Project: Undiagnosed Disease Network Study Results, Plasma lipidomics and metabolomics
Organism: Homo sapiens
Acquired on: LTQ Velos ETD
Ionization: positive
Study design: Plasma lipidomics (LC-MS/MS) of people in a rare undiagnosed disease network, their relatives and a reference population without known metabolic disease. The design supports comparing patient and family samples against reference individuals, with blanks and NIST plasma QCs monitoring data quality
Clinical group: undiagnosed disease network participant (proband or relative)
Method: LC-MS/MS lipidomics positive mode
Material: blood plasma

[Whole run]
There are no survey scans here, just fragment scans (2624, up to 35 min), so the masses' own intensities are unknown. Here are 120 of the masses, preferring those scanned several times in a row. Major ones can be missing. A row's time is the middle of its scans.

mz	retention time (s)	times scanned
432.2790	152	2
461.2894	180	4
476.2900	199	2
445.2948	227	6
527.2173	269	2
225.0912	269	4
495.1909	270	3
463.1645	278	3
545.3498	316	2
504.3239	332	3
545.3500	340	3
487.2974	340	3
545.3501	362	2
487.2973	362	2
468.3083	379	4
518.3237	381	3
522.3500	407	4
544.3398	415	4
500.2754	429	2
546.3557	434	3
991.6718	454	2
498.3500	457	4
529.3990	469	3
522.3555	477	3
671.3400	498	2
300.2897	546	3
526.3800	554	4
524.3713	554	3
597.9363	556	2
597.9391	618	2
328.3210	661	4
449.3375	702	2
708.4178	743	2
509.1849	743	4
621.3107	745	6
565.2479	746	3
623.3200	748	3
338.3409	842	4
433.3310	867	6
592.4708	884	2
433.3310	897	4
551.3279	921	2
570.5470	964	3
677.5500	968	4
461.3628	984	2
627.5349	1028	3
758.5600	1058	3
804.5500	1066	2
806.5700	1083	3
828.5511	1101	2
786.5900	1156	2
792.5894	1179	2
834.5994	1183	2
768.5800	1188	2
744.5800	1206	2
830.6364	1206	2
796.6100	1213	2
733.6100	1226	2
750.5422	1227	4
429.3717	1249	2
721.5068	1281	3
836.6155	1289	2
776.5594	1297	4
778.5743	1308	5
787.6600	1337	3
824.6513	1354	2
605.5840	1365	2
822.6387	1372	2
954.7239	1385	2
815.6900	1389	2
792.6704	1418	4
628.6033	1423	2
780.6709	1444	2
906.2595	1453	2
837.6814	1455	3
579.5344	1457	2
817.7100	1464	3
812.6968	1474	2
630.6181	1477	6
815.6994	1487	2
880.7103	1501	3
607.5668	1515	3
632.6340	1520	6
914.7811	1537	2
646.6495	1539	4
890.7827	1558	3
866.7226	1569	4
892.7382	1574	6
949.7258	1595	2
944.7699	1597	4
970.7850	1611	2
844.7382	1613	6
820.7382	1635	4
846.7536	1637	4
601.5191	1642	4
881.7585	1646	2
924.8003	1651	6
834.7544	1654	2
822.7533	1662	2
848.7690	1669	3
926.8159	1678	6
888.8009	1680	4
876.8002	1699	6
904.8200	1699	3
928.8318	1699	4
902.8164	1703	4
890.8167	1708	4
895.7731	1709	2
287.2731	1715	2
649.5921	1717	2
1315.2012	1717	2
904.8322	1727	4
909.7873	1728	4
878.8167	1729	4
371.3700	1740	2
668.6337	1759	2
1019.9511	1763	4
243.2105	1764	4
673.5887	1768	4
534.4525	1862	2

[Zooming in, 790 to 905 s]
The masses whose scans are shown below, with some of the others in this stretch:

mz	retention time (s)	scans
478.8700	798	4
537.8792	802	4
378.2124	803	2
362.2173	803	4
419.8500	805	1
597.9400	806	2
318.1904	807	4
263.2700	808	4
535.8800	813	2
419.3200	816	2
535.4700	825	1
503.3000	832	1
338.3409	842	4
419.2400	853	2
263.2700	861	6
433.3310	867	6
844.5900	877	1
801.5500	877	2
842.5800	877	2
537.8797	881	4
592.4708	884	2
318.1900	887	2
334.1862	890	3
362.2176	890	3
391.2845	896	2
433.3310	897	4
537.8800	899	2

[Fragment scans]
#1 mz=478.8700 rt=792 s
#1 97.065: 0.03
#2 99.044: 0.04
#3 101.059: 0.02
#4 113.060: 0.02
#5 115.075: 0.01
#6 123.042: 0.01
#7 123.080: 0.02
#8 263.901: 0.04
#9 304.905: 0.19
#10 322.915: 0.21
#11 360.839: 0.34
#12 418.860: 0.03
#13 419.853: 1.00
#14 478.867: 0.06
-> Reads as inorganic or metal-containing ion.

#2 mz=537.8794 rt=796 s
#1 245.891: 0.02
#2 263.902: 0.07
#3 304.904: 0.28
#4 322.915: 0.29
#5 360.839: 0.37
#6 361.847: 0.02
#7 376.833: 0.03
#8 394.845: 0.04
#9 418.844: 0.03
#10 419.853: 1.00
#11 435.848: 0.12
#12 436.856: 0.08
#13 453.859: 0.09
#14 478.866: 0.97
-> Reads as inorganic or metal-containing ion.

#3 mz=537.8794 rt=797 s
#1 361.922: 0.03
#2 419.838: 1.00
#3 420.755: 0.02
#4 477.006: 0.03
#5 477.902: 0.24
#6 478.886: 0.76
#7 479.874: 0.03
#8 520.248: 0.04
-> Reads as inorganic or metal-containing ion. A better scan would help confirm this.

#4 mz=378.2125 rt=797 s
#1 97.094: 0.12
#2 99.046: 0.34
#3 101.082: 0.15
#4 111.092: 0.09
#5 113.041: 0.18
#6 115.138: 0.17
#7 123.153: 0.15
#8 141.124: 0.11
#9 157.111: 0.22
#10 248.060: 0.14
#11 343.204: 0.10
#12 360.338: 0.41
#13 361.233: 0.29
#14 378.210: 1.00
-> Tentative composition C17H32NO8+. A better scan would help confirm this.

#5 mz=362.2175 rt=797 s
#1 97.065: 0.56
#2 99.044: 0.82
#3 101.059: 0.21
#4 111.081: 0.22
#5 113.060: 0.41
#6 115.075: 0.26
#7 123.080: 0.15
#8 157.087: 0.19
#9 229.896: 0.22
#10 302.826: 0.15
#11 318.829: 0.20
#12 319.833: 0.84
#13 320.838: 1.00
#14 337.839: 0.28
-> Likely formula C17H28O7 ([M+NH4]+, ion C17H32NO7+). A better scan would help confirm this.
Fragment ions: 157.087 C8H13O3+; 123.080 C8H11O+; 115.075 C6H11O2+; 113.060 C6H9O2+; 111.081 C7H11O+; 101.059 C5H9O2+; 99.044 C5H7O2+; 97.065 C6H9O+

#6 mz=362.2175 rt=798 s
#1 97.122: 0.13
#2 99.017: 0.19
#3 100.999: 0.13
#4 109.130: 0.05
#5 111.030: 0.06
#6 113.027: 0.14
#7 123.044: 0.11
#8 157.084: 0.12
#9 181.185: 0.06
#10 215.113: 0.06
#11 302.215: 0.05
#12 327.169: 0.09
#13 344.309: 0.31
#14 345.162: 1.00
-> The ion is C17H32NO7+. A better scan would help confirm this.

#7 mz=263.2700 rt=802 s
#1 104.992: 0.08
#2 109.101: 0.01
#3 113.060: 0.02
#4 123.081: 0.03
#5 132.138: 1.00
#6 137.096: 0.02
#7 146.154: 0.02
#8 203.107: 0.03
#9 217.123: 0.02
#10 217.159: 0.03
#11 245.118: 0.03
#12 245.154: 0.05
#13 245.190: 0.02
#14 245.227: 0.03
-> Tentative composition C14H35N2O2+.
Fragment ions: 132.138 C7H18NO+

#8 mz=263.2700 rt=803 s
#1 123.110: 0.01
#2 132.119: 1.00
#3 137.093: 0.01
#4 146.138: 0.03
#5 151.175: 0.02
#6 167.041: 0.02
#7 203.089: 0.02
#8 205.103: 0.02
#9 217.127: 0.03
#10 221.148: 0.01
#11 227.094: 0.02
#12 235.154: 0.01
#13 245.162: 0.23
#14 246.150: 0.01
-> Tentative composition C14H35N2O2+. A better scan would help confirm this. Much of the strong signal is not assigned to this ion.

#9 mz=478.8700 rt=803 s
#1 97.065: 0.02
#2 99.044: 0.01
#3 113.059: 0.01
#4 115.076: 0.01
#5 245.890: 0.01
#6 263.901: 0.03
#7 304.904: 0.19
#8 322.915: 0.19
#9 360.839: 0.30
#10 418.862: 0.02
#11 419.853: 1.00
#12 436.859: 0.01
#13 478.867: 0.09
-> Reads as inorganic or metal-containing ion.

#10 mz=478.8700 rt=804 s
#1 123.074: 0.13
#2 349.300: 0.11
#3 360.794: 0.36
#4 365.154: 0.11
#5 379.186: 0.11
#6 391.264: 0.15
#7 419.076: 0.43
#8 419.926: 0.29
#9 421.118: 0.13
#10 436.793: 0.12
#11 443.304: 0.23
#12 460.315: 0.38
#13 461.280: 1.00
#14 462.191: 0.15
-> Reads as inorganic or metal-containing ion. A better scan would help confirm this.

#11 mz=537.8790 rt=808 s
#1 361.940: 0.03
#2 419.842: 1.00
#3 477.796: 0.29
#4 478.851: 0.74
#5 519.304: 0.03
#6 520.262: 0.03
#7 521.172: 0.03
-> Reads as inorganic or metal-containing ion.

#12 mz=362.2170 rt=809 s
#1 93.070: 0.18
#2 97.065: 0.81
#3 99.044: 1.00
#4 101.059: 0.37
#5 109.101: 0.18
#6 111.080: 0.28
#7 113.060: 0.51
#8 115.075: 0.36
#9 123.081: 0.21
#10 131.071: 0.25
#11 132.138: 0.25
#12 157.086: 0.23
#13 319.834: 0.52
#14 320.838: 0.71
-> The ion is C17H32NO7+. A better scan would help confirm this.
Fragment ions: 157.086 C8H13O3+; 131.071 C6H11O3+; 123.081 C8H11O+; 115.075 C6H11O2+; 113.060 C6H9O2+; 111.080 C7H11O+; 109.101 C8H13+; 101.059 C5H9O2+; 99.044 C5H7O2+; 97.065 C6H9O+; 93.070 C7H9+

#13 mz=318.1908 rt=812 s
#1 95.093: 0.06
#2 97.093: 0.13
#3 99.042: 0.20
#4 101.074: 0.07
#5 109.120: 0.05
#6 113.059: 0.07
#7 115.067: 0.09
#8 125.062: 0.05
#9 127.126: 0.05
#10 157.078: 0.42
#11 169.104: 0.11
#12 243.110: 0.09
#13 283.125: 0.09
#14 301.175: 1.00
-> The ion is C15H28NO6+. A better scan would help confirm this. Much of the strong signal is not assigned to this ion.

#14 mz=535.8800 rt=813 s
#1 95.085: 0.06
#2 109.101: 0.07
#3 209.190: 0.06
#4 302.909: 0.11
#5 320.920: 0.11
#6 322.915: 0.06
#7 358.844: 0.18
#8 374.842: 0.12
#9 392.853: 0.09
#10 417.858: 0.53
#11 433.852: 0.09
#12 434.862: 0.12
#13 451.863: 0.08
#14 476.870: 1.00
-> Reads as inorganic or metal-containing ion.

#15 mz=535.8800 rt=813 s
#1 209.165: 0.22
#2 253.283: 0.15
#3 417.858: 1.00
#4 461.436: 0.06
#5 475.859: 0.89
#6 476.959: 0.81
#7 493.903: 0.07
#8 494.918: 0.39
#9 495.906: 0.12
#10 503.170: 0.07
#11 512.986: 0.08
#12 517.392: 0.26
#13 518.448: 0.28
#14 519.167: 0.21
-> Reads as inorganic or metal-containing ion. A better scan would help confirm this.

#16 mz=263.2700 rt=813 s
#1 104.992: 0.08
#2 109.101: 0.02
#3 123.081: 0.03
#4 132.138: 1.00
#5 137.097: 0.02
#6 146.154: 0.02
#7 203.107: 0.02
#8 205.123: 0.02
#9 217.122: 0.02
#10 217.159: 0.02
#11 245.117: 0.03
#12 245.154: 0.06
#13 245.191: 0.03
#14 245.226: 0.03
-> Tentative composition C14H35N2O2+.
Fragment ions: 132.138 C7H18NO+

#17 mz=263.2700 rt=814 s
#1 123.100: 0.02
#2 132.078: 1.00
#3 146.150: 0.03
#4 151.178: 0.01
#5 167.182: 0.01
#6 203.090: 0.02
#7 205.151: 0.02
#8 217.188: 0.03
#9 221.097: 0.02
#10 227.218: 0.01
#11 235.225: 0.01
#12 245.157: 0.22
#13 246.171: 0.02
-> Tentative composition C14H35N2O2+. A better scan would help confirm this. Much of the strong signal is not assigned to this ion.

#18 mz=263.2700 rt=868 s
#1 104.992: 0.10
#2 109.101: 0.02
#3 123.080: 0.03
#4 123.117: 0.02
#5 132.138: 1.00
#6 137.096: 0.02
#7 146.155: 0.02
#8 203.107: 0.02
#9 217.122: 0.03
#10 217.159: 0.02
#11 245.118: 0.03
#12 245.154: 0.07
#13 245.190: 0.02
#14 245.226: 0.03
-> Tentative composition C14H35N2O2+.
Fragment ions: 132.138 C7H18NO+

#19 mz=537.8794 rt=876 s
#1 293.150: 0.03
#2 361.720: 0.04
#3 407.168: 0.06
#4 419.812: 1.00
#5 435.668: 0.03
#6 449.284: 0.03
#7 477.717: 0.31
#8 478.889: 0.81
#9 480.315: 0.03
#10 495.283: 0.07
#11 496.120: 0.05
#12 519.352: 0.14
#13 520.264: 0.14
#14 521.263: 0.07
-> Reads as inorganic or metal-containing ion.

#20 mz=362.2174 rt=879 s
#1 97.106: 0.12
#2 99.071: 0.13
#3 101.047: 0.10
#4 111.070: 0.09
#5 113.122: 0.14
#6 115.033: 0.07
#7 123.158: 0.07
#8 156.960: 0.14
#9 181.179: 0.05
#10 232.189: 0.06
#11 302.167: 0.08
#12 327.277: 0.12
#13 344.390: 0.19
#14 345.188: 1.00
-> The ion is C17H32NO7+. A better scan would help confirm this.

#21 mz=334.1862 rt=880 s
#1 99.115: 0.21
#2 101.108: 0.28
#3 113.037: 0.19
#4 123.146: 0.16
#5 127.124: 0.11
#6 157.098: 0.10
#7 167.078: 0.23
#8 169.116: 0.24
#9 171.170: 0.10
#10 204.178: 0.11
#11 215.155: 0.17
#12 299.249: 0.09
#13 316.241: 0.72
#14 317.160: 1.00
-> Mass differences fit NH3 to 317.160. Low-mass fragments fit 157.098 C7H13N2O2+, 101.108 C5H13N2+.

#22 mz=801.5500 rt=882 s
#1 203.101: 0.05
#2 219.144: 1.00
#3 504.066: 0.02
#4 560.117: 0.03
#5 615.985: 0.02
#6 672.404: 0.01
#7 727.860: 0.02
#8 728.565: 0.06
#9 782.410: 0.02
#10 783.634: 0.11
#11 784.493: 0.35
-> [M+NH4]+ of C48H69N3O6; a weak lead is Irganox 3114, CC(C)(C)c1cc(Cn2c(=O)n(Cc3cc(C(C)(C)C)c(O)c(C(C)(C)C)c3)c(=O)n(Cc3cc(C(C)(C)C)c(O)c(C(C)(C)C)c3)c2=O)cc(C(C)(C)C)c1O or something close to it. A better scan would help confirm this.
Fragment ions: 219.144 C8H19N4O3+
Candidates for C48H69N3O6 [M+NH4]+, with the chance of each: Irganox 3114, CC(C)(C)c1cc(Cn2c(=O)n(Cc3cc(C(C)(C)C)c(O)c(C(C)(C)C)c3)c(=O)n(Cc3cc(C(C)(C)C)c(O)c(C(C)(C)C)c3)c2=O)cc(C(C)(C)C)c1O 28%; other 72%

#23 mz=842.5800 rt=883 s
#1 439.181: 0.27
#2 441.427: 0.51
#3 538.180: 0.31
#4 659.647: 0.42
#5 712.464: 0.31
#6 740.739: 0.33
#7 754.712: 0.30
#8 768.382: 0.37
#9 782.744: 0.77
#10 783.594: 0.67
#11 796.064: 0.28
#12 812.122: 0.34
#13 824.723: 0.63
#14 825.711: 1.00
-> Tentative composition C50H76N5O6+. This ion alone may not settle the call. Much of the strong signal is not assigned to this ion.

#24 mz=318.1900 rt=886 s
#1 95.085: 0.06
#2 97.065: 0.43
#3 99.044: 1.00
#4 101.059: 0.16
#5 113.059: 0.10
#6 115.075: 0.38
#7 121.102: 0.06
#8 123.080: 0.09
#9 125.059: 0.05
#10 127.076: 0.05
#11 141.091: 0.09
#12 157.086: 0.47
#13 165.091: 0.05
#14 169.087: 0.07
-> Likely formula C15H24O6 ([M+NH4]+, ion C15H28NO6+).
Fragment ions: 169.087 C9H13O3+; 165.091 C10H13O2+; 157.086 C8H13O3+; 141.091 C8H13O2+; 127.076 C7H11O2+; 125.059 C7H9O2+; 123.080 C8H11O+; 121.102 C9H13+; 115.075 C6H11O2+; 113.059 C6H9O2+; 101.059 C5H9O2+; 99.044 C5H7O2+; 97.065 C6H9O+; 95.085 C7H11+
Candidates for C15H24O6 [M+NH4]+, with the chance of each: CC=COC1C(C2COC(C)(C)O2)OC2OC(C)(C)OC21 11%; other 89%

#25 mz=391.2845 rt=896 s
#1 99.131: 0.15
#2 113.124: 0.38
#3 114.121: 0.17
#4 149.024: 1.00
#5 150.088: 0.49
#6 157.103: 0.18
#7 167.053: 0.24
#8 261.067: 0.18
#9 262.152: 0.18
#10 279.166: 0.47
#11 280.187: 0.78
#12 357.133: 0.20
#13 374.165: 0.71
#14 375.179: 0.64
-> Tentative composition C24H39O4+. Much of the strong signal is not assigned to this ion.

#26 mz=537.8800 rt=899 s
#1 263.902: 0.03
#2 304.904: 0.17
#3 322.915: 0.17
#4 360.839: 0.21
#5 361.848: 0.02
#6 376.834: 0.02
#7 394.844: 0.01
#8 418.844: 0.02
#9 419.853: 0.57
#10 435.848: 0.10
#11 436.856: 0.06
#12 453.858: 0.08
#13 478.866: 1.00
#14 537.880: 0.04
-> Reads as inorganic or metal-containing ion.

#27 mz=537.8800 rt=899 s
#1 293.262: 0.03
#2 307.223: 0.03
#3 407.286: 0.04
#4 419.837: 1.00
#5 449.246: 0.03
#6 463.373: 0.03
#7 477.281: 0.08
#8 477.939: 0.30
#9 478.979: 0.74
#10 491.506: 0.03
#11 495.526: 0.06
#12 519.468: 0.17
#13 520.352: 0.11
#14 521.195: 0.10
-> Reads as inorganic or metal-containing ion. A better scan would help confirm this.

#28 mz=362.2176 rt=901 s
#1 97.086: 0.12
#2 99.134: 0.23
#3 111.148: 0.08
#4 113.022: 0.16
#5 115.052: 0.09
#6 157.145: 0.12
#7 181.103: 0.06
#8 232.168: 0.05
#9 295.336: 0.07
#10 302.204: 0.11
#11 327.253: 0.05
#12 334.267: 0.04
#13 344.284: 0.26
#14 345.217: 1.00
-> The ion is C17H32NO7+. A better scan would help confirm this.

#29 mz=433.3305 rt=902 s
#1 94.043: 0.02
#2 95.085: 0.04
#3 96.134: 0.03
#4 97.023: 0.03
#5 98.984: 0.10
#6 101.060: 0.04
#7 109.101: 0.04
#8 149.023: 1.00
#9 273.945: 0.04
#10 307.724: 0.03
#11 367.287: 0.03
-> Tentative composition C27H45O4+.
Fragment ions: 149.023 C8H5O3+; 109.101 C8H13+

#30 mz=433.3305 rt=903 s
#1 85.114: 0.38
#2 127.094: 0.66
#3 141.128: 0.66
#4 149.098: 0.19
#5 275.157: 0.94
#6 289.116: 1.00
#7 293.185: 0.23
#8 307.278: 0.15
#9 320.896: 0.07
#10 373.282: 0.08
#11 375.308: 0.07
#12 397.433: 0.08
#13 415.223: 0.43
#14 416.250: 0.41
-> Tentative composition C27H45O4+. Much of the strong signal is not assigned to this ion.

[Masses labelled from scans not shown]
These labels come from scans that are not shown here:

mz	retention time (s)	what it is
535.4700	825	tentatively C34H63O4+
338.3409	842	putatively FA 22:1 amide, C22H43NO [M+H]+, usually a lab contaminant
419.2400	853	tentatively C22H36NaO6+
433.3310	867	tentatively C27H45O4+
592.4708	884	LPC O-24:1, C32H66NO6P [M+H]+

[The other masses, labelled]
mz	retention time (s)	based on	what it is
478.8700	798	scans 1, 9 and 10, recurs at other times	probably an inorganic or metal-containing ion (perhaps background, or a peak's tail)
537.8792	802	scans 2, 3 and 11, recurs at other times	probably an inorganic or metal-containing ion (perhaps background, or a peak's tail)
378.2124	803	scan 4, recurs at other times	tentatively C17H32NO8+ (perhaps background, or a peak's tail)
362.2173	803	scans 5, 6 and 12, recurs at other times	probably C17H28O7 [M+NH4]+ (perhaps background, or a peak's tail)
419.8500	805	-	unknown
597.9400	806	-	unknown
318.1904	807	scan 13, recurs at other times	probably C15H28NO6+ (the spectrum may be mixed) (perhaps background, or a peak's tail)
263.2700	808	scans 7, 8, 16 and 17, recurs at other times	tentatively C14H35N2O2+ (perhaps background, or a peak's tail)
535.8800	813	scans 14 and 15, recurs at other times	probably an inorganic or metal-containing ion (perhaps background, or a peak's tail)
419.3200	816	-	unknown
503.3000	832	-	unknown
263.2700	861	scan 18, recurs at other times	tentatively C14H35N2O2+ (perhaps background, or a peak's tail)
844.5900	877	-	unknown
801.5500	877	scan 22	tentatively Irganox 3114 or an isomer, C48H69N3O6 [M+NH4]+, usually a lab contaminant
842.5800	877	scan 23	tentatively C50H76N5O6+ (the spectrum may be mixed)
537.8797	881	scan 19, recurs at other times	probably an inorganic or metal-containing ion (perhaps background, or a peak's tail)
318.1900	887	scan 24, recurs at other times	probably C15H24O6 [M+NH4]+ (perhaps background, or a peak's tail)
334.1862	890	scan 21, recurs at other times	unknown (perhaps background, or a peak's tail)
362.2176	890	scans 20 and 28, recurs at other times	probably C17H32NO7+ (perhaps background, or a peak's tail)
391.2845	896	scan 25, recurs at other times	tentatively C24H39O4+ (the spectrum may be mixed) (perhaps background, or a peak's tail)
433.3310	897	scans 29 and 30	tentatively C27H45O4+
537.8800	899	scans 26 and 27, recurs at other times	probably an inorganic or metal-containing ion (perhaps background, or a peak's tail)